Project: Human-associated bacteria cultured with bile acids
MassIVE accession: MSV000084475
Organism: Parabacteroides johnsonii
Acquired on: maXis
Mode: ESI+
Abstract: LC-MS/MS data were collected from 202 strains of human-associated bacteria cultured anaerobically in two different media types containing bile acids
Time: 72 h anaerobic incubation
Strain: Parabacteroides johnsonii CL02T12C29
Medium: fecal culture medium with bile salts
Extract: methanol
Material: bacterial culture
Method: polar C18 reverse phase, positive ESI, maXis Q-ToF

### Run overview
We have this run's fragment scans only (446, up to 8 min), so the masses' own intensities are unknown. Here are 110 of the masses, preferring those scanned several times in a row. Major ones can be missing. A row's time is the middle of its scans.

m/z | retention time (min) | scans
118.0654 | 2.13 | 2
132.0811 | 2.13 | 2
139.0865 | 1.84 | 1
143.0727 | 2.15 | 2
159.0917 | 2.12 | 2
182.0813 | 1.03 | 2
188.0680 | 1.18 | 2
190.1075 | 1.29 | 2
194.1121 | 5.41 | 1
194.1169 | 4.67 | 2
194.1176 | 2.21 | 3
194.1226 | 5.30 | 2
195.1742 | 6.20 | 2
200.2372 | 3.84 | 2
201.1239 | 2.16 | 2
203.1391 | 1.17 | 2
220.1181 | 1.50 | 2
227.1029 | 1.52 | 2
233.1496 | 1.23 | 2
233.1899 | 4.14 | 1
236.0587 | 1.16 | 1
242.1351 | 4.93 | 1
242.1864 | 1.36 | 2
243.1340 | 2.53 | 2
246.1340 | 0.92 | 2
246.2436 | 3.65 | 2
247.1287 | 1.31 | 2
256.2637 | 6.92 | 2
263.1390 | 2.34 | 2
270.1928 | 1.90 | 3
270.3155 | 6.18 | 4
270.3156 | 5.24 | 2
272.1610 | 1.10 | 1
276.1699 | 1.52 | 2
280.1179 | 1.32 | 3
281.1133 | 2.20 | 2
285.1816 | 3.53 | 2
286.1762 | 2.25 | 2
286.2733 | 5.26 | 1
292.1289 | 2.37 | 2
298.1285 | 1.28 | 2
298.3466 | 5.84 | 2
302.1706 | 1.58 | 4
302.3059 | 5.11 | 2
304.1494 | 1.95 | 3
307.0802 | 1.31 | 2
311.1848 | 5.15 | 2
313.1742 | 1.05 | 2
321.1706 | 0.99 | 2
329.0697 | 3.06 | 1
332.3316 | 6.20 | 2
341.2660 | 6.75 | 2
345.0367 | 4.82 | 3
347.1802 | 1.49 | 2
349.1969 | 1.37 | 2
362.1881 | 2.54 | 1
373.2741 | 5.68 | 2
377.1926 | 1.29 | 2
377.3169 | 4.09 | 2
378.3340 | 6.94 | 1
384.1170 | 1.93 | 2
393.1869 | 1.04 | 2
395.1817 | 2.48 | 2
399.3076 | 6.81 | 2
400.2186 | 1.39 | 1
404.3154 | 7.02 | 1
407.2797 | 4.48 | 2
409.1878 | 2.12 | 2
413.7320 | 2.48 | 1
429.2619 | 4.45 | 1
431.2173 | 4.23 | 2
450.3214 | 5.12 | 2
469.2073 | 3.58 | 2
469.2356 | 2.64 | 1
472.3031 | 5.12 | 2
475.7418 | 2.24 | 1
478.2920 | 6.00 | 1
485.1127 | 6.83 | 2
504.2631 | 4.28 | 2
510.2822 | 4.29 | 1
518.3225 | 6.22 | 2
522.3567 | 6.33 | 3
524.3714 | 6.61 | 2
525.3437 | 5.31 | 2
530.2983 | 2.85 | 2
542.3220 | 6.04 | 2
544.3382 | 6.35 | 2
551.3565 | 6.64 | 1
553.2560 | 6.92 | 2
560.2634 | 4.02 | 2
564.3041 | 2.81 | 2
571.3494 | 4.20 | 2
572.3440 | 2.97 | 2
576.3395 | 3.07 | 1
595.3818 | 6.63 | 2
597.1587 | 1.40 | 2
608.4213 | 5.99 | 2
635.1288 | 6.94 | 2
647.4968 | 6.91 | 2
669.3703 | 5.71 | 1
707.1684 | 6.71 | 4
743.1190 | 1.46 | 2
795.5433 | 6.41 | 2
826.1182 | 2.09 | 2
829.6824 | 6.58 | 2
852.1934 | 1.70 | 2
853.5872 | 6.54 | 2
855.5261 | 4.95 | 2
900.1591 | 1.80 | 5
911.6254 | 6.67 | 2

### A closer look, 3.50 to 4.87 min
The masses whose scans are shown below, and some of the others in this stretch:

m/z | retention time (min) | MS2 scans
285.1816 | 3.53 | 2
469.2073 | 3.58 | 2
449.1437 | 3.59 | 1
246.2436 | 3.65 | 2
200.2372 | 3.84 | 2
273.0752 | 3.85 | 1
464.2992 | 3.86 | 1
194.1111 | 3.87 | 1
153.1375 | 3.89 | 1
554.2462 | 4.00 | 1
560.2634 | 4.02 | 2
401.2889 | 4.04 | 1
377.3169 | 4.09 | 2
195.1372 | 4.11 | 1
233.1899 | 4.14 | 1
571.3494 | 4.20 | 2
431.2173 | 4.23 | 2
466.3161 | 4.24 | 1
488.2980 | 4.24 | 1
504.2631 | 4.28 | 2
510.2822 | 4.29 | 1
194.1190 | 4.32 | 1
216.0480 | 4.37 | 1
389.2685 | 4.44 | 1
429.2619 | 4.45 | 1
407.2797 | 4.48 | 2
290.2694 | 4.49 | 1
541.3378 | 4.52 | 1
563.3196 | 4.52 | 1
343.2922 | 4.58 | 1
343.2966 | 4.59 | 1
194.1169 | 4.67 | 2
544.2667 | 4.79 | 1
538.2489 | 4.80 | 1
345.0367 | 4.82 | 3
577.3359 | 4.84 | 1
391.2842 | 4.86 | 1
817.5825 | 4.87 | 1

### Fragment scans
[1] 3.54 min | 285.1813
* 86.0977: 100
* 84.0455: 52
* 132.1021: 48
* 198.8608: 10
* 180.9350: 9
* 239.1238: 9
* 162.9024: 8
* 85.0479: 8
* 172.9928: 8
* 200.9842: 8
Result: Best ion formula, uncertain: C14H25N2O4+. A better scan would help confirm this.

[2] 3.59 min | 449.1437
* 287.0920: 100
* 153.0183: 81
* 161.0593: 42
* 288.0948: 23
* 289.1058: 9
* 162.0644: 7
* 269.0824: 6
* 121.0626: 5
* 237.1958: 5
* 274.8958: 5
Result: Likely Isosakuranin, COc1ccc(C2CC(=O)c3c(O)cc(OC4OC(CO)C(O)C(O)C4O)cc3O2)cc1 or a close isomer (C22H24O10, [M+H]+). (p = 0.76).
Peaks: 287.0920 C16H15O5+; 161.0593 C10H9O2+; 153.0183 C7H5O4+
Chance of each structure for C22H24O10 [M+H]+: Isosakuranin, COc1ccc(C2CC(=O)c3c(O)cc(OC4OC(CO)C(O)C(O)C4O)cc3O2)cc1: 0.24; something else: 0.76

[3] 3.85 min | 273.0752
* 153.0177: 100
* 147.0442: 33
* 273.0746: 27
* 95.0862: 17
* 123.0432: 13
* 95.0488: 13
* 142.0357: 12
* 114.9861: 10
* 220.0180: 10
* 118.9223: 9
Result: Tentatively naringenin, O=C1CC(c2ccc(O)cc2)Oc2cc(O)cc(O)c21 or a related isomer (C15H12O5, [M+H]+). (p = 0.58).
Peaks: 273.0746 precursor; 153.0177 C7H5O4+; 147.0442 C9H7O2+; 95.0488 C6H7O+
Chance of each structure for C15H12O5 [M+H]+: naringenin, O=C1CC(c2ccc(O)cc2)Oc2cc(O)cc(O)c21: 0.12; Naringenin chalcone, O=C(C=Cc1ccc(O)cc1)c1c(O)cc(O)cc1O: 0.10; 5,7,3'-Trihydroxyflavanone, O=C1CC(c2cccc(O)c2)Oc2cc(O)cc(O)c21: 0.05; something else: 0.73

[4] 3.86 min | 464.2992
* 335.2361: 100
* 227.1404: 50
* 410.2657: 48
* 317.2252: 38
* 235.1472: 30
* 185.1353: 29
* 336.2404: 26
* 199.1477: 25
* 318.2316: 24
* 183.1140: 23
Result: The ion is C26H42NO6+. A better scan would help confirm this.

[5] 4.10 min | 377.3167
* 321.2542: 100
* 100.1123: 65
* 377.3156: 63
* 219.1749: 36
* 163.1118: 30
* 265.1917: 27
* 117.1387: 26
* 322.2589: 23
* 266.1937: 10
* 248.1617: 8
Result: Likely CC(C)(C)c1cc(CCC(=O)NCCCCCCN)cc(C(C)(C)C)c1O (C23H40N2O2, [M+H]+). (p = 0.78). Class: Benzene and substituted derivatives.
Peaks: 377.3156 precursor; 321.2542 C19H33N2O2+ (*c1cc(CCC(=O)NCCCCCCN)cc(C(C)(C)C)c1O); 265.1917 C15H25N2O2+; 219.1749 C15H23O+ (*Cc1cc(C(C)(C)C)c(O)c(C(C)(C)C)c1); 163.1118 C11H15O+; 117.1387 C6H17N2+ (*NCCCCCCN); 100.1123 C6H14N+ (*CCCCCCN)
Chance of each structure for C23H40N2O2 [M+H]+: CC(C)(C)c1cc(CCC(=O)NCCCCCCN)cc(C(C)(C)C)c1O: 0.78; something else: 0.22

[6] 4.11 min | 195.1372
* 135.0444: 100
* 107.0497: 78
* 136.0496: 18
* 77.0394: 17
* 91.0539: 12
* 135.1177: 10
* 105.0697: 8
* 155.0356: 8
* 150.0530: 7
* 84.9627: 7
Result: The ion is C12H19O2+. A better scan would help confirm this. Some main peaks are unassigned, so the spectrum may be mixed.

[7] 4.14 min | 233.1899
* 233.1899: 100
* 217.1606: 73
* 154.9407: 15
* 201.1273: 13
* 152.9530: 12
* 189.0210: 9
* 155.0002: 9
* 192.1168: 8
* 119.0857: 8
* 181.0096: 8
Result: The ion is C16H25O+. A better scan would help confirm this.

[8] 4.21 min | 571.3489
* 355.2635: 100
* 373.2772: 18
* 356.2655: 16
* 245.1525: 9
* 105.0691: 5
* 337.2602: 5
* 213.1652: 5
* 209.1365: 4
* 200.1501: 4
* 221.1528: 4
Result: Best ion formula, uncertain: C30H51O10+. A better scan would help confirm this. Some main peaks are unassigned, so the spectrum may be mixed.

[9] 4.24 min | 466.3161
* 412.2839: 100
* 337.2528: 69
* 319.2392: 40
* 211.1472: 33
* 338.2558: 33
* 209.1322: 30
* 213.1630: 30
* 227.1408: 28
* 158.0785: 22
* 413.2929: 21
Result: Likely glycocholic acid, CC(CCC(=O)NCC(=O)O)C1CCC2C3C(O)CC4CC(O)CCC4(C)C3CC(O)C12C or a close isomer (C26H43NO6, [M+H]+). (p = 0.89).
Peaks: 413.2929 C26H39NO3+•; 412.2839 C26H38NO3+ (loss of 3 H2O); 337.2528 C24H33O+; 209.1322 C16H17+
Chance of each structure for C26H43NO6 [M+H]+: glycocholic acid, CC(CCC(=O)NCC(=O)O)C1CCC2C3C(O)CC4CC(O)CCC4(C)C3CC(O)C12C: 0.11; CC(CCC(=O)NCC(=O)O)C1CCC2C3(O)CCC4CC(O)CCC4(C)C3CC(O)C12C: 0.08; CC(CCC(=O)NCC(=O)O)C1CCC2C3CC(O)C4C(O)CCCC4(C)C3CC(O)C12C: 0.06; glycohyocholic acid, CC(CCC(=O)NCC(=O)O)C1CCC2C3C(O)C(O)C4CC(O)CCC4(C)C3CCC12C: 0.06; CC(CCC(=O)NCC(=O)O)C1CCC2C3CC(O)C4CC(O)CCC4(C)C3CC(O)C12C: 0.04; something else: 0.65

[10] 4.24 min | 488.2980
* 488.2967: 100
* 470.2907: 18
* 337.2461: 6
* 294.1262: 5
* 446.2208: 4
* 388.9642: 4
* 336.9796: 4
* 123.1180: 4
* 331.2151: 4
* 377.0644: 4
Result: Comes out with scan 9, and together they fit one molecule, C26H43NO6, as [M+H]+ there and [M+Na]+ here. The ion is then C26H43NNaO6+.

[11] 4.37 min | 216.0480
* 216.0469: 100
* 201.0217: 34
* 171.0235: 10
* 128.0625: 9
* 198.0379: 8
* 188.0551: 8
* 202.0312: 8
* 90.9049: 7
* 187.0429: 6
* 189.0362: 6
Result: The ion is C12H10NOS+. A better scan would help confirm this.

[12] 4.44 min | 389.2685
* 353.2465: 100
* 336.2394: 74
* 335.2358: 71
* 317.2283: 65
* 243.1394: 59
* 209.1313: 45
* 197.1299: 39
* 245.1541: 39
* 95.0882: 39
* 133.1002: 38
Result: The ion is C24H37O4+.

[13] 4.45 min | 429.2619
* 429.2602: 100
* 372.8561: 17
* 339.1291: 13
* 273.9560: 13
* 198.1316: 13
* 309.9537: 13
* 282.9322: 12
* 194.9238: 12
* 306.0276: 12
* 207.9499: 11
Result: Best ion formula, uncertain: C24H38NaO5+. A better scan would help confirm this. Some main peaks are unassigned, so the spectrum may be mixed.

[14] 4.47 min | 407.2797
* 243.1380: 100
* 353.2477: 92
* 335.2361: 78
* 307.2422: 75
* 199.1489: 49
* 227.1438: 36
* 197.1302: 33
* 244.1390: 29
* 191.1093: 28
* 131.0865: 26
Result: The ion is C24H39O5+. A better scan would help confirm this.

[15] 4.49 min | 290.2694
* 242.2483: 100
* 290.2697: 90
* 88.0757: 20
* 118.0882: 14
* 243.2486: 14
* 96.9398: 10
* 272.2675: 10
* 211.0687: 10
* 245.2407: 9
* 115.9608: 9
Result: Best ion formula, uncertain: C16H36NO3+. (p = 0.84).
Peaks: 290.2697 precursor; 242.2483 C15H32NO+ (loss of CH4O2); 88.0757 C4H10NO+

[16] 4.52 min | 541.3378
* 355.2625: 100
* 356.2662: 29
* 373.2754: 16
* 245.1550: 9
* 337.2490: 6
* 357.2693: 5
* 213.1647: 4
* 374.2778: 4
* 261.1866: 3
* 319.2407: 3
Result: Likely formula C29H48O9 ([M+H]+, ion C29H49O9+). Some main peaks are unassigned, so the spectrum may be mixed.

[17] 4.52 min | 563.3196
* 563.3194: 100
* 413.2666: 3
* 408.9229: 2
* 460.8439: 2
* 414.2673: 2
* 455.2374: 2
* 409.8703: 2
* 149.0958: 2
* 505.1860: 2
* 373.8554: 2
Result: Comes out with scan 16, and the two masses fit one molecule, C29H48O9, as [M+H]+ there and [M+Na]+ here. That would make the ion C29H48NaO9+.

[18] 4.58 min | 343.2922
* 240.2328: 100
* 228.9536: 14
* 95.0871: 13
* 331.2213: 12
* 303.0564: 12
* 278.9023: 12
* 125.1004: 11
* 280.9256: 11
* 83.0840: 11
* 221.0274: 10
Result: No annotation.

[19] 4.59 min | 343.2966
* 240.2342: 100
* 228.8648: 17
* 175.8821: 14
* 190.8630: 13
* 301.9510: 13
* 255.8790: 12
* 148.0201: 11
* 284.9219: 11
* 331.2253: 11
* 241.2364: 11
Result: The ion is C19H39N2O3+. A better scan would help confirm this. Some main peaks are unassigned, so the spectrum may be mixed.

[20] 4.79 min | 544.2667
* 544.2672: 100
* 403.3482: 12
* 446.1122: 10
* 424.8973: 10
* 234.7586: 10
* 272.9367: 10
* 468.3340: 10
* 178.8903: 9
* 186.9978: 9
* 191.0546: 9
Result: Best ion formula, uncertain: C31H39NNaO6+. A better scan would help confirm this.

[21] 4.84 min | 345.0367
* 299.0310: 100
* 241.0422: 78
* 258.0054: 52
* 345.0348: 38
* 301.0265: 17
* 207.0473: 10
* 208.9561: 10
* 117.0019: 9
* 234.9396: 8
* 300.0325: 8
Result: Best ion formula, uncertain: C16H13N2O3S2+. (p = 0.54).
Peaks: 345.0348 precursor; 299.0310 C15H11N2OS2+ (loss of CH2O2); 258.0054 C13H8NOS2+ (loss of C3H5NO2)

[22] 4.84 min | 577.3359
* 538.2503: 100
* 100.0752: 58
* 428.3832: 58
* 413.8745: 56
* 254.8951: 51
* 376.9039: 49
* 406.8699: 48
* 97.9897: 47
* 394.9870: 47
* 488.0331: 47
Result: Best ion formula, uncertain: C30H50NaO9+. This ion alone may not settle the call. Some main peaks are unassigned, so the spectrum may be mixed.

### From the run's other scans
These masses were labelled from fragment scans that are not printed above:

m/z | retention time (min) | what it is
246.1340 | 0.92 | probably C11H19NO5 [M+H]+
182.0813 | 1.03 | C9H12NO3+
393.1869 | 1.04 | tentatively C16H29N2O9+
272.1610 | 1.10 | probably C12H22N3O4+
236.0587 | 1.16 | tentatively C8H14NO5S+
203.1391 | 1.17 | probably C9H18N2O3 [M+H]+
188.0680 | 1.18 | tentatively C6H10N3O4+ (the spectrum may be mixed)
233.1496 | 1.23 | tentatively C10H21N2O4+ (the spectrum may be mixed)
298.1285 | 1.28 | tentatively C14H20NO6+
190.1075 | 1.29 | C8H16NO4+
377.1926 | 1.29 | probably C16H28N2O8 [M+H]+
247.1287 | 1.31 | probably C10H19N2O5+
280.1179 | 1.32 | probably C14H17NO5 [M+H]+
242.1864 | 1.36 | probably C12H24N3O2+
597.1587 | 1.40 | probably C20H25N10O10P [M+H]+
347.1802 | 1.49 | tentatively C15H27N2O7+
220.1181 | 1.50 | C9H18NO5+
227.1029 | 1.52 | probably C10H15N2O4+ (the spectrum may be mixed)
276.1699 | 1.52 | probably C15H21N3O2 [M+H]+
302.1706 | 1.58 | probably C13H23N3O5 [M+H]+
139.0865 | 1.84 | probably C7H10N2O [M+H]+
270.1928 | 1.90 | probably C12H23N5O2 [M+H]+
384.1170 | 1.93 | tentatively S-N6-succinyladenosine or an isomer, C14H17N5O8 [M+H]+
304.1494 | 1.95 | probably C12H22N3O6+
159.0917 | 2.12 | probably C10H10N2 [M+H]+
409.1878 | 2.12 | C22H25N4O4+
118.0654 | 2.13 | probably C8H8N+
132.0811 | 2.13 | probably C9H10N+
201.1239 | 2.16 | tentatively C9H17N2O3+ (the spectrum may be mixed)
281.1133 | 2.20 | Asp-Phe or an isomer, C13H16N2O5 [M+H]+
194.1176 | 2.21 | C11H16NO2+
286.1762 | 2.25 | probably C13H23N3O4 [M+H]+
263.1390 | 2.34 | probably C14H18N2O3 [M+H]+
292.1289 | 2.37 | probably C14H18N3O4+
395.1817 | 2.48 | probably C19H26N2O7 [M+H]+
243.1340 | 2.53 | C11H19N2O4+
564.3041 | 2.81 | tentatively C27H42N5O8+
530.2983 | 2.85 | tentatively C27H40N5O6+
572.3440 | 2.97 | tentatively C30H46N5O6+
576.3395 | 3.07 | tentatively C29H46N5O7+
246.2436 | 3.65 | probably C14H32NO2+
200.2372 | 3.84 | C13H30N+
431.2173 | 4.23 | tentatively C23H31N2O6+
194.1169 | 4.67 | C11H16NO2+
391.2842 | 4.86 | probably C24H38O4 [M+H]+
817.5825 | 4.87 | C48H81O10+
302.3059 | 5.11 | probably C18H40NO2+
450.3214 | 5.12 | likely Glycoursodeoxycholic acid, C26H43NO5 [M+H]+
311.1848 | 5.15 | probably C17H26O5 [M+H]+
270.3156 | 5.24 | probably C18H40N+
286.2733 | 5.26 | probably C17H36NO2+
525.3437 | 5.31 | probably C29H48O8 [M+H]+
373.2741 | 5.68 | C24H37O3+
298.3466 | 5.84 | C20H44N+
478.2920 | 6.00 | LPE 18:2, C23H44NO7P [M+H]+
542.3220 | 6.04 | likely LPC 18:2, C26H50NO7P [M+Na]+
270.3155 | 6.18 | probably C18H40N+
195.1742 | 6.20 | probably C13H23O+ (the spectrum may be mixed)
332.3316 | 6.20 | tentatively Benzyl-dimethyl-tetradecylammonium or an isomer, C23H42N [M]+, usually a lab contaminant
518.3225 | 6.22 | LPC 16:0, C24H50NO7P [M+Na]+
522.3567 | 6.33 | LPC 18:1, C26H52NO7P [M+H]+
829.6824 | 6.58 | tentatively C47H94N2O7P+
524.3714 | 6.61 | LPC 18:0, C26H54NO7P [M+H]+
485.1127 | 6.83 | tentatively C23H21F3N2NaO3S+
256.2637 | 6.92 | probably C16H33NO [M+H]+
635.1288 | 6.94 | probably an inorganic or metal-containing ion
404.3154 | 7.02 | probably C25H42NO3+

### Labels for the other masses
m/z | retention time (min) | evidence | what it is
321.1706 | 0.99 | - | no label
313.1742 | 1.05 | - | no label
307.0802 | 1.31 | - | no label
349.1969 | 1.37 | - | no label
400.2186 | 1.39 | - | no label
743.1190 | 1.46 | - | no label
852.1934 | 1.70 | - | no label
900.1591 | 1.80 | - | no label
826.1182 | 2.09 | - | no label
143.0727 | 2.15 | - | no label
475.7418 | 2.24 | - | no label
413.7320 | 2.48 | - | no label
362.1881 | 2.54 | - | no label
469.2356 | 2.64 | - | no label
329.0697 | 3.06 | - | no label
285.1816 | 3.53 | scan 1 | tentatively C14H25N2O4+
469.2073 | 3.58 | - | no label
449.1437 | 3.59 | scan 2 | likely Isosakuranin or an isomer, C22H24O10 [M+H]+
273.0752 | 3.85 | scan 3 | tentatively naringenin or an isomer, C15H12O5 [M+H]+
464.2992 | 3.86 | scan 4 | probably C26H42NO6+
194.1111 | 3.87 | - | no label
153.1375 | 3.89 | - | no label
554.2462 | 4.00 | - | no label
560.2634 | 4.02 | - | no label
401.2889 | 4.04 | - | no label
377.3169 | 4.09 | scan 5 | likely CC(C)(C)c1cc(CCC(=O)NCCCCCCN)cc(C(C)(C)C)c1O, C23H40N2O2 [M+H]+, usually a lab contaminant
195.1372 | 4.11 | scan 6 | probably C12H19O2+ (the spectrum may be mixed)
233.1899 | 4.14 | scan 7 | probably C16H25O+
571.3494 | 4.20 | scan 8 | tentatively C30H51O10+ (the spectrum may be mixed)
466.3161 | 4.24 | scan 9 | likely glycocholic acid or an isomer, C26H43NO6 [M+H]+
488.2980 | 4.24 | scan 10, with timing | probably [M+Na]+ of the molecule that gives 466.3161 (likely glycocholic acid or an isomer)
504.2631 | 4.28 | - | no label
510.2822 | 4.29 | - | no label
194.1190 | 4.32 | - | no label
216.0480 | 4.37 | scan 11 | probably C12H10NOS+
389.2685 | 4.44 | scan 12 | probably C24H37O4+
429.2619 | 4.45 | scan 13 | tentatively C24H38NaO5+ (the spectrum may be mixed)
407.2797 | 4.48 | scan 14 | probably C24H39O5+
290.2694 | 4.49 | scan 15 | tentatively C16H36NO3+
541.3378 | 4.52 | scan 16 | probably C29H48O9 [M+H]+ (the spectrum may be mixed)
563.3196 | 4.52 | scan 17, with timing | probably [M+Na]+ of the molecule that gives 541.3378 (C29H48O9)
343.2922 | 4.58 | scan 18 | no label
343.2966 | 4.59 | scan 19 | probably C19H39N2O3+ (the spectrum may be mixed)
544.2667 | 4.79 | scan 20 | tentatively C31H39NNaO6+
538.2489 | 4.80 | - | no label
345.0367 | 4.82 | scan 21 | tentatively C16H13N2O3S2+
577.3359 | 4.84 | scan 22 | tentatively C30H50NaO9+ (the spectrum may be mixed)
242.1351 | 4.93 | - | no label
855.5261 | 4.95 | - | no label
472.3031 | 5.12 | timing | probably [M+Na]+ of the molecule that gives 450.3214 (likely Glycoursodeoxycholic acid)
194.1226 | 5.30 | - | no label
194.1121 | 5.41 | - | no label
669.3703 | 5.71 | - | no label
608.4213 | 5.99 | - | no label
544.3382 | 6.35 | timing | probably [M+Na]+ of the molecule that gives 522.3567 (LPC 18:1)
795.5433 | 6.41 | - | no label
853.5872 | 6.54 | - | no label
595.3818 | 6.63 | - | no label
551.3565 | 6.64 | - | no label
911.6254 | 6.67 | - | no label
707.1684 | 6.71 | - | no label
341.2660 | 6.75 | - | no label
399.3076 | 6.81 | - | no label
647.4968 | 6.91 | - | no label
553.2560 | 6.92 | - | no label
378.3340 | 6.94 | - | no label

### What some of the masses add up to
- At 4.24 min, 2 masses probably come from one molecule, likely glycocholic acid or an isomer (C26H43NO6): 466.3161 [M+H]+ and 488.2980 [M+Na]+.
- At 4.52 min, 2 masses probably come from one molecule, C29H48O9: 541.3378 [M+H]+ and 563.3196 [M+Na]+.
- At 5.12 min, 2 masses probably come from one molecule, likely Glycoursodeoxycholic acid (C26H43NO5): 450.3214 [M+H]+ and 472.3031 [M+Na]+.
- At 6.33 min, 2 masses probably come from one molecule, LPC 18:1 (C26H52NO7P): 522.3567 [M+H]+ and 544.3382 [M+Na]+.